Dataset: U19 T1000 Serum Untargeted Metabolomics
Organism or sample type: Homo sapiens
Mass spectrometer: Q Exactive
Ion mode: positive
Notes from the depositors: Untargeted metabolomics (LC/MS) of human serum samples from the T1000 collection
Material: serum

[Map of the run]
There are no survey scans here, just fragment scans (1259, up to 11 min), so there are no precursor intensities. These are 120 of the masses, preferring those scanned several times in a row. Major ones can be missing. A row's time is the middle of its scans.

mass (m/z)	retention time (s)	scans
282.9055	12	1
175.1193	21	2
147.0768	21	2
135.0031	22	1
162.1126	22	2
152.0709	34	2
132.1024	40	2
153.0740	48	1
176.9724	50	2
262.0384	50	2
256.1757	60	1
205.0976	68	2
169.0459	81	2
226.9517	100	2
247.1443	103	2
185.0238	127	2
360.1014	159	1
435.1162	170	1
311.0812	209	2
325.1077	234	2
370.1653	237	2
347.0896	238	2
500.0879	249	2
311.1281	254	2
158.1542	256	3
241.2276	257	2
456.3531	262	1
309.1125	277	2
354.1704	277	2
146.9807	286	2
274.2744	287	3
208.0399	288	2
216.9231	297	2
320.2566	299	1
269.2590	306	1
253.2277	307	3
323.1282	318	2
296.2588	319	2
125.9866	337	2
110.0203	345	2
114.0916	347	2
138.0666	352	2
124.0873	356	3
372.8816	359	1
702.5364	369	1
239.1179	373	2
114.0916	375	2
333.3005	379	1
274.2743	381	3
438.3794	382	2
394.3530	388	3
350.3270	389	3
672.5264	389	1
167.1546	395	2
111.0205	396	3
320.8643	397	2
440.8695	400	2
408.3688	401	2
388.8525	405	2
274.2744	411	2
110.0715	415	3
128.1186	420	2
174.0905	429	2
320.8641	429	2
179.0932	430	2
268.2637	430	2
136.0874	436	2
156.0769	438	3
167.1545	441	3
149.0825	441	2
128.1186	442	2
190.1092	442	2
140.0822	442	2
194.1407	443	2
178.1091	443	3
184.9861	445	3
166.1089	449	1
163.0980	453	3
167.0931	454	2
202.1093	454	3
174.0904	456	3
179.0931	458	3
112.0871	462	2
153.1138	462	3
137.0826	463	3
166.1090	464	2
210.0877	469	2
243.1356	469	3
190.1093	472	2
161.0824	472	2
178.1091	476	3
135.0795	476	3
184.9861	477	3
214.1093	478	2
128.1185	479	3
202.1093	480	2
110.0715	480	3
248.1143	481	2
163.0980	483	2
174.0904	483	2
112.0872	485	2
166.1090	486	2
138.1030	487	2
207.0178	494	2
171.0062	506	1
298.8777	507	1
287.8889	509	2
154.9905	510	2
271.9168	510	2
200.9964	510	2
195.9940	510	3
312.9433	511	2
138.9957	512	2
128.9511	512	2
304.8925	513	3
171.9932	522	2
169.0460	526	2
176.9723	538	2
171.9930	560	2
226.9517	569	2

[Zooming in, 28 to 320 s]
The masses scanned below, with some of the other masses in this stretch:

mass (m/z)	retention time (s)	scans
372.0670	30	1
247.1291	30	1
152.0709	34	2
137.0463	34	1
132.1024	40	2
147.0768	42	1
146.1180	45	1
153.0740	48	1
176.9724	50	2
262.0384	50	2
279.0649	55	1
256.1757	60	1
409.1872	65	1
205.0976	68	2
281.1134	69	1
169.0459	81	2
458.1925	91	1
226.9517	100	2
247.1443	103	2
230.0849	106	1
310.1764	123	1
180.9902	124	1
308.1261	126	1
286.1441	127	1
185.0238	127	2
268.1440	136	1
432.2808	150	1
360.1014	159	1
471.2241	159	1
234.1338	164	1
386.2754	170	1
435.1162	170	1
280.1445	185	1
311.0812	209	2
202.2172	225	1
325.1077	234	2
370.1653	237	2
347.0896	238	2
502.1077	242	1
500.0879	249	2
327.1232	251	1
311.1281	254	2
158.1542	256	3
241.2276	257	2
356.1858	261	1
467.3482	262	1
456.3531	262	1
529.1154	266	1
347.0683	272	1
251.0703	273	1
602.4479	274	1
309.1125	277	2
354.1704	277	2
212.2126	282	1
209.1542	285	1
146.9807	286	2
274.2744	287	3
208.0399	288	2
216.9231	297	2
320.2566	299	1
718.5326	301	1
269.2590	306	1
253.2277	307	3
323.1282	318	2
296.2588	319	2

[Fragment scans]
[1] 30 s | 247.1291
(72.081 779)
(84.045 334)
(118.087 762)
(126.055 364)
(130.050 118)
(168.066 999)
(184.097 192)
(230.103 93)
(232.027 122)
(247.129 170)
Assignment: C10H19N2O5+; most likely C10H18N2O5 as [M+H]+. No structure assigned. Class: Carboxylic acids and derivatives.
Assigned peaks:
m/z 247.129 precursor
m/z 230.103 C10H16NO5+
m/z 184.097 C9H14NO3+
m/z 168.066 C8H10NO3+
m/z 130.050 C5H8NO3+
m/z 126.055 C6H8NO2+
m/z 118.087 C5H12NO2+
m/z 84.045 C4H6NO+
m/z 72.081 C4H10N+
Candidates for C10H18N2O5 [M+H]+, with the chance of each:
gamma-glutamylvaline, CC(C)C(NC(=O)CCC(N)C(=O)O)C(=O)O (0.38)
2-amino-5-[[(1S)-1-carboxybutyl]amino]-5-oxopentanoic acid, CCCC(NC(=O)CCC(N)C(=O)O)C(=O)O (0.16)
something else (0.46)

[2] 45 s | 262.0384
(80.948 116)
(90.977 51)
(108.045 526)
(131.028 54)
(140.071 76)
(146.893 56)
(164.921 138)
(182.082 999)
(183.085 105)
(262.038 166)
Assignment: C9H12NO6S+; most likely C9H11NO6S as [M+H]+. No structure assigned. This scan alone may not settle the call.
Assigned peaks:
m/z 262.038 precursor
m/z 182.082 C9H12NO3+
m/z 140.071 C7H10NO2+
m/z 108.045 C6H6NO+

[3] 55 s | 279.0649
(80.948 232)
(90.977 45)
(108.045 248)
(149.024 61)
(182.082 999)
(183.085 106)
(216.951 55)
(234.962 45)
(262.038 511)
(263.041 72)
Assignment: Elutes with scan 2, and together they fit one molecule, C9H11NO6S, as [M+H]+ there and [M+NH4]+ here. The ion is then C9H15N2O6S+.
Assigned peaks:
m/z 262.038 C9H12NO6S+
m/z 182.082 C9H12NO3+
m/z 149.024 C8H5O3+
m/z 108.045 C6H6NO+

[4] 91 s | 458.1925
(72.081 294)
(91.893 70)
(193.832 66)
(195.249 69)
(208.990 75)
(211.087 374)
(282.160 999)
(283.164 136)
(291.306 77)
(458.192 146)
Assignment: Tentative composition C23H28N3O7+.
Assigned peaks:
m/z 458.192 precursor
m/z 282.160 C17H20N3O+
m/z 211.087 C13H11N2O+
m/z 72.081 C4H10N+
Candidates for C23H27N3O7 [M+H]+, with the chance of each:
CN1CCN2c3ncc(OC4OC(C(=O)O)C(O)C(O)C4O)cc3Cc3ccccc3C2C1 (0.46)
something else (0.54)

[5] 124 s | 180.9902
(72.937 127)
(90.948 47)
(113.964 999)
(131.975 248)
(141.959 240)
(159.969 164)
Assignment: Likely inorganic or metal-containing ion.

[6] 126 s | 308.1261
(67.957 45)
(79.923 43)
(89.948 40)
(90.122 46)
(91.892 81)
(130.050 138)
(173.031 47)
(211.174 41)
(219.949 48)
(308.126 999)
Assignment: Ion formula C17H19NNaO3+; adduct and structure open. Another ion of the same compound would help confirm this.

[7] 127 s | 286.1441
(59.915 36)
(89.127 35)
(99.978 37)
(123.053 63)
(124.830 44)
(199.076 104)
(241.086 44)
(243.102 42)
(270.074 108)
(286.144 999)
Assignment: Tentative composition C17H20NO3+.

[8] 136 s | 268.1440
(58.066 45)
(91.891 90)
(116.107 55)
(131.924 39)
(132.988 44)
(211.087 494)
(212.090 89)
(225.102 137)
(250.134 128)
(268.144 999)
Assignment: C16H18N3O+; most likely C16H17N3O as [M+H]+. No structure assigned.
Assigned peaks:
m/z 268.144 precursor
m/z 250.134 C16H16N3+
m/z 225.102 C14H13N2O+
m/z 211.087 C13H11N2O+
m/z 58.066 C3H8N+
Candidates for C16H17N3O [M+H]+, with the chance of each:
Oc1cnc2c(c1)Cc1ccccc1C1CNCCN21 (in silico) (0.17)
something else (0.83)

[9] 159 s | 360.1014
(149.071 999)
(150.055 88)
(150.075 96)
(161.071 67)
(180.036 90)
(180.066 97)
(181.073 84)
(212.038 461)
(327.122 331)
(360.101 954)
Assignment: Formula C17H17N3O4S, ion [M+H]+. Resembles Omeprazole sulfide 5-carboxylic acid (COc1ccc2[nH]c(SCc3ncc(C(=O)O)c(OC)c3C)nc2c1) but not peak for peak; possibly an isomer.
Assigned peaks:
m/z 360.101 precursor
m/z 327.122 C17H17N3O4+•
m/z 212.038 C9H10NO3S+
m/z 180.066 C9H10NO3+
m/z 161.071 C9H9N2O+
m/z 150.055 C8H8NO2+
m/z 149.071 C8H9N2O+

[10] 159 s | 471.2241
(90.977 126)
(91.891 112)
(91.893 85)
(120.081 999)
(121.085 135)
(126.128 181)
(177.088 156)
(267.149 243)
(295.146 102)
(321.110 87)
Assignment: C24H31N4O6+; most likely C24H30N4O6 as [M+H]+. No structure assigned.
Assigned peaks:
m/z 267.149 C17H19N2O+
m/z 177.088 C6H13N2O4+
m/z 126.128 C8H16N+
m/z 120.081 C8H10N+
Candidates for C24H30N4O6 [M+H]+, with the chance of each:
CC(NC(=O)C(CO)NC(=O)C(Cc1ccccc1)NC(=O)C(N)Cc1ccccc1)C(=O)O (in silico) (0.21)
something else (0.79)

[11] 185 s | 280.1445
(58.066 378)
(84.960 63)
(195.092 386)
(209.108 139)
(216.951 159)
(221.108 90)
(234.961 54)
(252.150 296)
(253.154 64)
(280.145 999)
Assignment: C17H18N3O+; most likely C17H17N3O as [M+H]+. No structure assigned.
Assigned peaks:
m/z 280.145 precursor
m/z 252.150 C16H18N3+
m/z 221.108 C15H13N2+
m/z 209.108 C14H13N2+
m/z 195.092 C13H11N2+
m/z 58.066 C3H8N+
Candidates for C17H17N3O [M+H]+, with the chance of each:
CN1CCN2c3ncccc3Cc3ccccc3C2C1=O (0.50)
something else (0.50)

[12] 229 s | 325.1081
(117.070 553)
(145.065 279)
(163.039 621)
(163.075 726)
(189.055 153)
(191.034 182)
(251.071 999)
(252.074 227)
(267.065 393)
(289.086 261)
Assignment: C19H17O5+; most likely C19H16O5 as [M+H]+. No structure assigned.
Assigned peaks:
m/z 289.086 C19H13O3+
m/z 267.065 C16H11O4+
m/z 251.071 C16H11O3+
m/z 191.034 C10H7O4+
m/z 189.055 C11H9O3+
m/z 163.075 C10H11O2+
m/z 163.039 C9H7O3+
m/z 145.065 C10H9O+
m/z 117.070 C9H9+
Candidates for C19H16O5 [M+H]+, with the chance of each:
R-10-Hydroxywarfarin, CC(=O)C(O)C(c1ccccc1)c1c(O)c2ccccc2oc1=O (0.15)
R-4'-Hydroxywarfarin, CC(=O)CC(c1ccc(O)cc1)c1c(O)c2ccccc2oc1=O (0.04)
something else (0.81)

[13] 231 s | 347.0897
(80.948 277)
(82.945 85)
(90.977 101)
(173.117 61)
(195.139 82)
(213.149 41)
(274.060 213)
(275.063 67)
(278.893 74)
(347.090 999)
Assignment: Appears at about the same time as scan 12, and together they fit one molecule, C19H16O5, as [M+H]+ there and [M+Na]+ here. So this ion is probably C19H16NaO5+.

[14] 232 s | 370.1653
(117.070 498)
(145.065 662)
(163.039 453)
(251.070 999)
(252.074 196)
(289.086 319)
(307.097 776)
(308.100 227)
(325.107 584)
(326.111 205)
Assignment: C21H24NO5+; most likely C21H20O5 as [M+NH4]+. No structure assigned.
Assigned peaks:
m/z 325.107 C19H17O5+
m/z 307.097 C19H15O4+
m/z 289.086 C19H13O3+
m/z 251.070 C16H11O3+
m/z 163.039 C9H7O3+
m/z 145.065 C10H9O+
m/z 117.070 C9H9+

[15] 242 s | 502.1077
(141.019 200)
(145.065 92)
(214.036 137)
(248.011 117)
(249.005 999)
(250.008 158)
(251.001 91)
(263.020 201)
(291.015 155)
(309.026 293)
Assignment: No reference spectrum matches. No confident formula. Low-mass fragments fit 141.019 C6H5O4+.

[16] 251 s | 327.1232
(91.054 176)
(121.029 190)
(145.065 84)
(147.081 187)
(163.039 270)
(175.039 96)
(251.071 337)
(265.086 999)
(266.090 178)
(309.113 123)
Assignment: Ion formula C19H19O5+; adduct and structure open.
Assigned peaks:
m/z 309.113 C19H17O4+
m/z 265.086 C17H13O3+
m/z 251.071 C16H11O3+
m/z 175.039 C10H7O3+
m/z 163.039 C9H7O3+
m/z 147.081 C10H11O+
m/z 145.065 C10H9O+
m/z 121.029 C7H5O2+
m/z 91.054 C7H7+

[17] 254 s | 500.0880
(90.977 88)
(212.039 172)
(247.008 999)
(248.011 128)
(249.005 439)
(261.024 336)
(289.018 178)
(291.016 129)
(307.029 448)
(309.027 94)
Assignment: Ion formula C22H24Cl2NO8+; adduct and structure open.
Assigned peaks:
m/z 307.029 C16H13Cl2O2+
m/z 289.018 C16H11Cl2O+
m/z 261.024 C15H11Cl2+
m/z 249.005 C8H8ClNO6+•
m/z 247.008 C14H9Cl2+
m/z 212.039 C14H9Cl+•

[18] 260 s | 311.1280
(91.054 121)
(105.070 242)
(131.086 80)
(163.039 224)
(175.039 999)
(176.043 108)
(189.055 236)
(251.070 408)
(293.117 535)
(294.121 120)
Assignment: Ion formula C19H19O4+; adduct and structure open.
Assigned peaks:
m/z 293.117 C19H17O3+
m/z 251.070 C16H11O3+
m/z 189.055 C11H9O3+
m/z 175.039 C10H7O3+
m/z 163.039 C9H7O3+
m/z 131.086 C10H11+
m/z 105.070 C8H9+
m/z 91.054 C7H7+

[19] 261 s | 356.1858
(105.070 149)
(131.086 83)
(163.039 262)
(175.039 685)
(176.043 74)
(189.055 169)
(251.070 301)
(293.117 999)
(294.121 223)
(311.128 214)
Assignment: C21H26NO4+; most likely C21H22O4 as [M+NH4]+. No structure assigned.
Assigned peaks:
m/z 311.128 C19H19O4+
m/z 293.117 C19H17O3+
m/z 189.055 C11H9O3+
m/z 175.039 C10H7O3+
m/z 163.039 C9H7O3+
m/z 131.086 C10H11+
m/z 105.070 C8H9+

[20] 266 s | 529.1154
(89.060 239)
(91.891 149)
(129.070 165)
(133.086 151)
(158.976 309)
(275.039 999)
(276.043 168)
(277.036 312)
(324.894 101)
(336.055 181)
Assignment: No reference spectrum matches. No confident formula. Low-mass fragments fit 133.086 C6H13O3+, 129.070 C10H9+, 89.060 C4H9O2+. Commonly read as 133.086 (polyethylene glycol unit), 89.060 (polyethylene glycol unit), though other structures fit.

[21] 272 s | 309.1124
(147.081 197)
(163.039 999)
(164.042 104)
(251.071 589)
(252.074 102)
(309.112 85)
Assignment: Ion formula C19H17O4+; adduct and structure open.
Assigned peaks:
m/z 309.112 precursor
m/z 251.071 C16H11O3+
m/z 163.039 C9H7O3+
m/z 147.081 C10H11O+

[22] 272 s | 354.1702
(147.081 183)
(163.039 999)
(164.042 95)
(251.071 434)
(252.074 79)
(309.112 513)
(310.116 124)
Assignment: Tentative composition C21H24NO4+.
Assigned peaks:
m/z 309.112 C19H17O4+
m/z 251.071 C16H11O3+
m/z 163.039 C9H7O3+
m/z 147.081 C10H11O+

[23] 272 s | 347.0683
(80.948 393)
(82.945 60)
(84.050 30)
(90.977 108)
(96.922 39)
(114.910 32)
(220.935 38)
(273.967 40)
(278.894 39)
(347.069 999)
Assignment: Ion formula C19H16KO4+; adduct and structure open. Another ion of the same compound would help confirm this.

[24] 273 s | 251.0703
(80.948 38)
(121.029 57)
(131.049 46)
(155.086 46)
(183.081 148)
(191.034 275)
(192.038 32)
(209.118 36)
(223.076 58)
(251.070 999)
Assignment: C16H11O3+; most likely C16H10O3 as [M+H]+. No structure assigned.

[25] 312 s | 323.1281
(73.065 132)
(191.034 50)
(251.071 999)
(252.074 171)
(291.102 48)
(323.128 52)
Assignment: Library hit: Pyranocoumarin; C20H18O4; [M+H]+; O1c2c(c(=O)oc3ccccc23)C(c2ccccc2)CC1(C)OC.
Assigned peaks:
m/z 323.128 precursor
m/z 291.102 C19H15O3+
m/z 251.071 C16H11O3+
m/z 191.034 C10H7O4+
m/z 73.065 C4H9O+

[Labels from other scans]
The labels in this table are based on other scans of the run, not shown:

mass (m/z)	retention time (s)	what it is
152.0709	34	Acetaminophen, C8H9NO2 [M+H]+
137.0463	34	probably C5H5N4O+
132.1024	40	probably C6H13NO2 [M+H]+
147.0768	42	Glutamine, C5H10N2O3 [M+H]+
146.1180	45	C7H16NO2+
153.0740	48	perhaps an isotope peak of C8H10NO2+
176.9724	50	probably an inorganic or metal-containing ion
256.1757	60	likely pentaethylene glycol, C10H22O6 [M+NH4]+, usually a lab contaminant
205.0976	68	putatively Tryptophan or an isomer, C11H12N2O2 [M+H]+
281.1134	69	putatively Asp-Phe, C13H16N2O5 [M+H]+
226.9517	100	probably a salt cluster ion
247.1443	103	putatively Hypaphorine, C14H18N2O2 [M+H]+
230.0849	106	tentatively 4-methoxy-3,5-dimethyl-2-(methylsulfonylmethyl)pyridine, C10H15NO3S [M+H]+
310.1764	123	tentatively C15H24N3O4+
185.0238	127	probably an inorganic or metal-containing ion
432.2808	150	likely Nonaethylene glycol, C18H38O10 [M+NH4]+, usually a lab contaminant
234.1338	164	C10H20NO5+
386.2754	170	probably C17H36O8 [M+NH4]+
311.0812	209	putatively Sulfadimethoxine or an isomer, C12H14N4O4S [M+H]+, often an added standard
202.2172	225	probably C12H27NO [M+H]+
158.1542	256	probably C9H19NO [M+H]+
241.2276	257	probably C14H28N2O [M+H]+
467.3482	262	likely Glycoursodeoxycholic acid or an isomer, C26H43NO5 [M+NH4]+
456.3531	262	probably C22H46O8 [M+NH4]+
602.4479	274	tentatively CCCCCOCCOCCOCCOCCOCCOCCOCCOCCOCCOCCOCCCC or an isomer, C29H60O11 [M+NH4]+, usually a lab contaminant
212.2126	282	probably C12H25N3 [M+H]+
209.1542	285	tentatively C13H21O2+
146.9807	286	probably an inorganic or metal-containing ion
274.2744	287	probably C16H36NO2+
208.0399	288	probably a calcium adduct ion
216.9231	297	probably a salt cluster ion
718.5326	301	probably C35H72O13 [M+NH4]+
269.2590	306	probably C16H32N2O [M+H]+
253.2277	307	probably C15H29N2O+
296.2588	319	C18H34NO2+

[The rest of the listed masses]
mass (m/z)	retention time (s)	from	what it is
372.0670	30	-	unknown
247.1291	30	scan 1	probably C10H18N2O5 [M+H]+
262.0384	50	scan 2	probably C9H11NO6S [M+H]+
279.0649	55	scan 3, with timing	probably [M+NH4]+ of the molecule that gives 262.0384 (C9H11NO6S)
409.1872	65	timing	probably [2M+H]+ of the molecule that gives 205.0976 (putatively Tryptophan or an isomer)
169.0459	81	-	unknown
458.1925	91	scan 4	tentatively C23H28N3O7+
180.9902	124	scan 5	probably an inorganic or metal-containing ion
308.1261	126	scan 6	probably C17H19NNaO3+
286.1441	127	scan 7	tentatively C17H20NO3+
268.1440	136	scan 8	probably C16H17N3O [M+H]+
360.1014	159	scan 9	tentatively Omeprazole sulfide 5-carboxylic acid or an isomer, C17H17N3O4S [M+H]+
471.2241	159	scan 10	probably C24H30N4O6 [M+H]+
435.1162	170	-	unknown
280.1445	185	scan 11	probably C17H17N3O [M+H]+
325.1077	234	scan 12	probably C19H16O5 [M+H]+
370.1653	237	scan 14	probably C21H20O5 [M+NH4]+
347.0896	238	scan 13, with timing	probably [M+Na]+ of the molecule that gives 325.1077 (C19H16O5)
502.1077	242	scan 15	unknown
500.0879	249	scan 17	C22H24Cl2NO8+
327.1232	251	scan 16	C19H19O5+
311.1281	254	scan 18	C19H19O4+
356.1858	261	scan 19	probably C21H22O4 [M+NH4]+
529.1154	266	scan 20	unknown
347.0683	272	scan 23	probably C19H16KO4+
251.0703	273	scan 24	probably C16H10O3 [M+H]+
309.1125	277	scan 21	C19H17O4+
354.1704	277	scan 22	tentatively C21H24NO4+
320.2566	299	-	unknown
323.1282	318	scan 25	putatively Pyranocoumarin, C20H18O4 [M+H]+

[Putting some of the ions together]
- At 50 s, 2 masses probably come from one molecule, C9H11NO6S: 262.0384 [M+H]+ and 279.0649 [M+NH4]+.
- At 68 s, 2 masses probably come from one molecule, putatively Tryptophan or an isomer (C11H12N2O2): 205.0976 [M+H]+ and 409.1872 [2M+H]+.
- At 234 s, 2 masses probably come from one molecule, C19H16O5: 325.1077 [M+H]+ and 347.0896 [M+Na]+.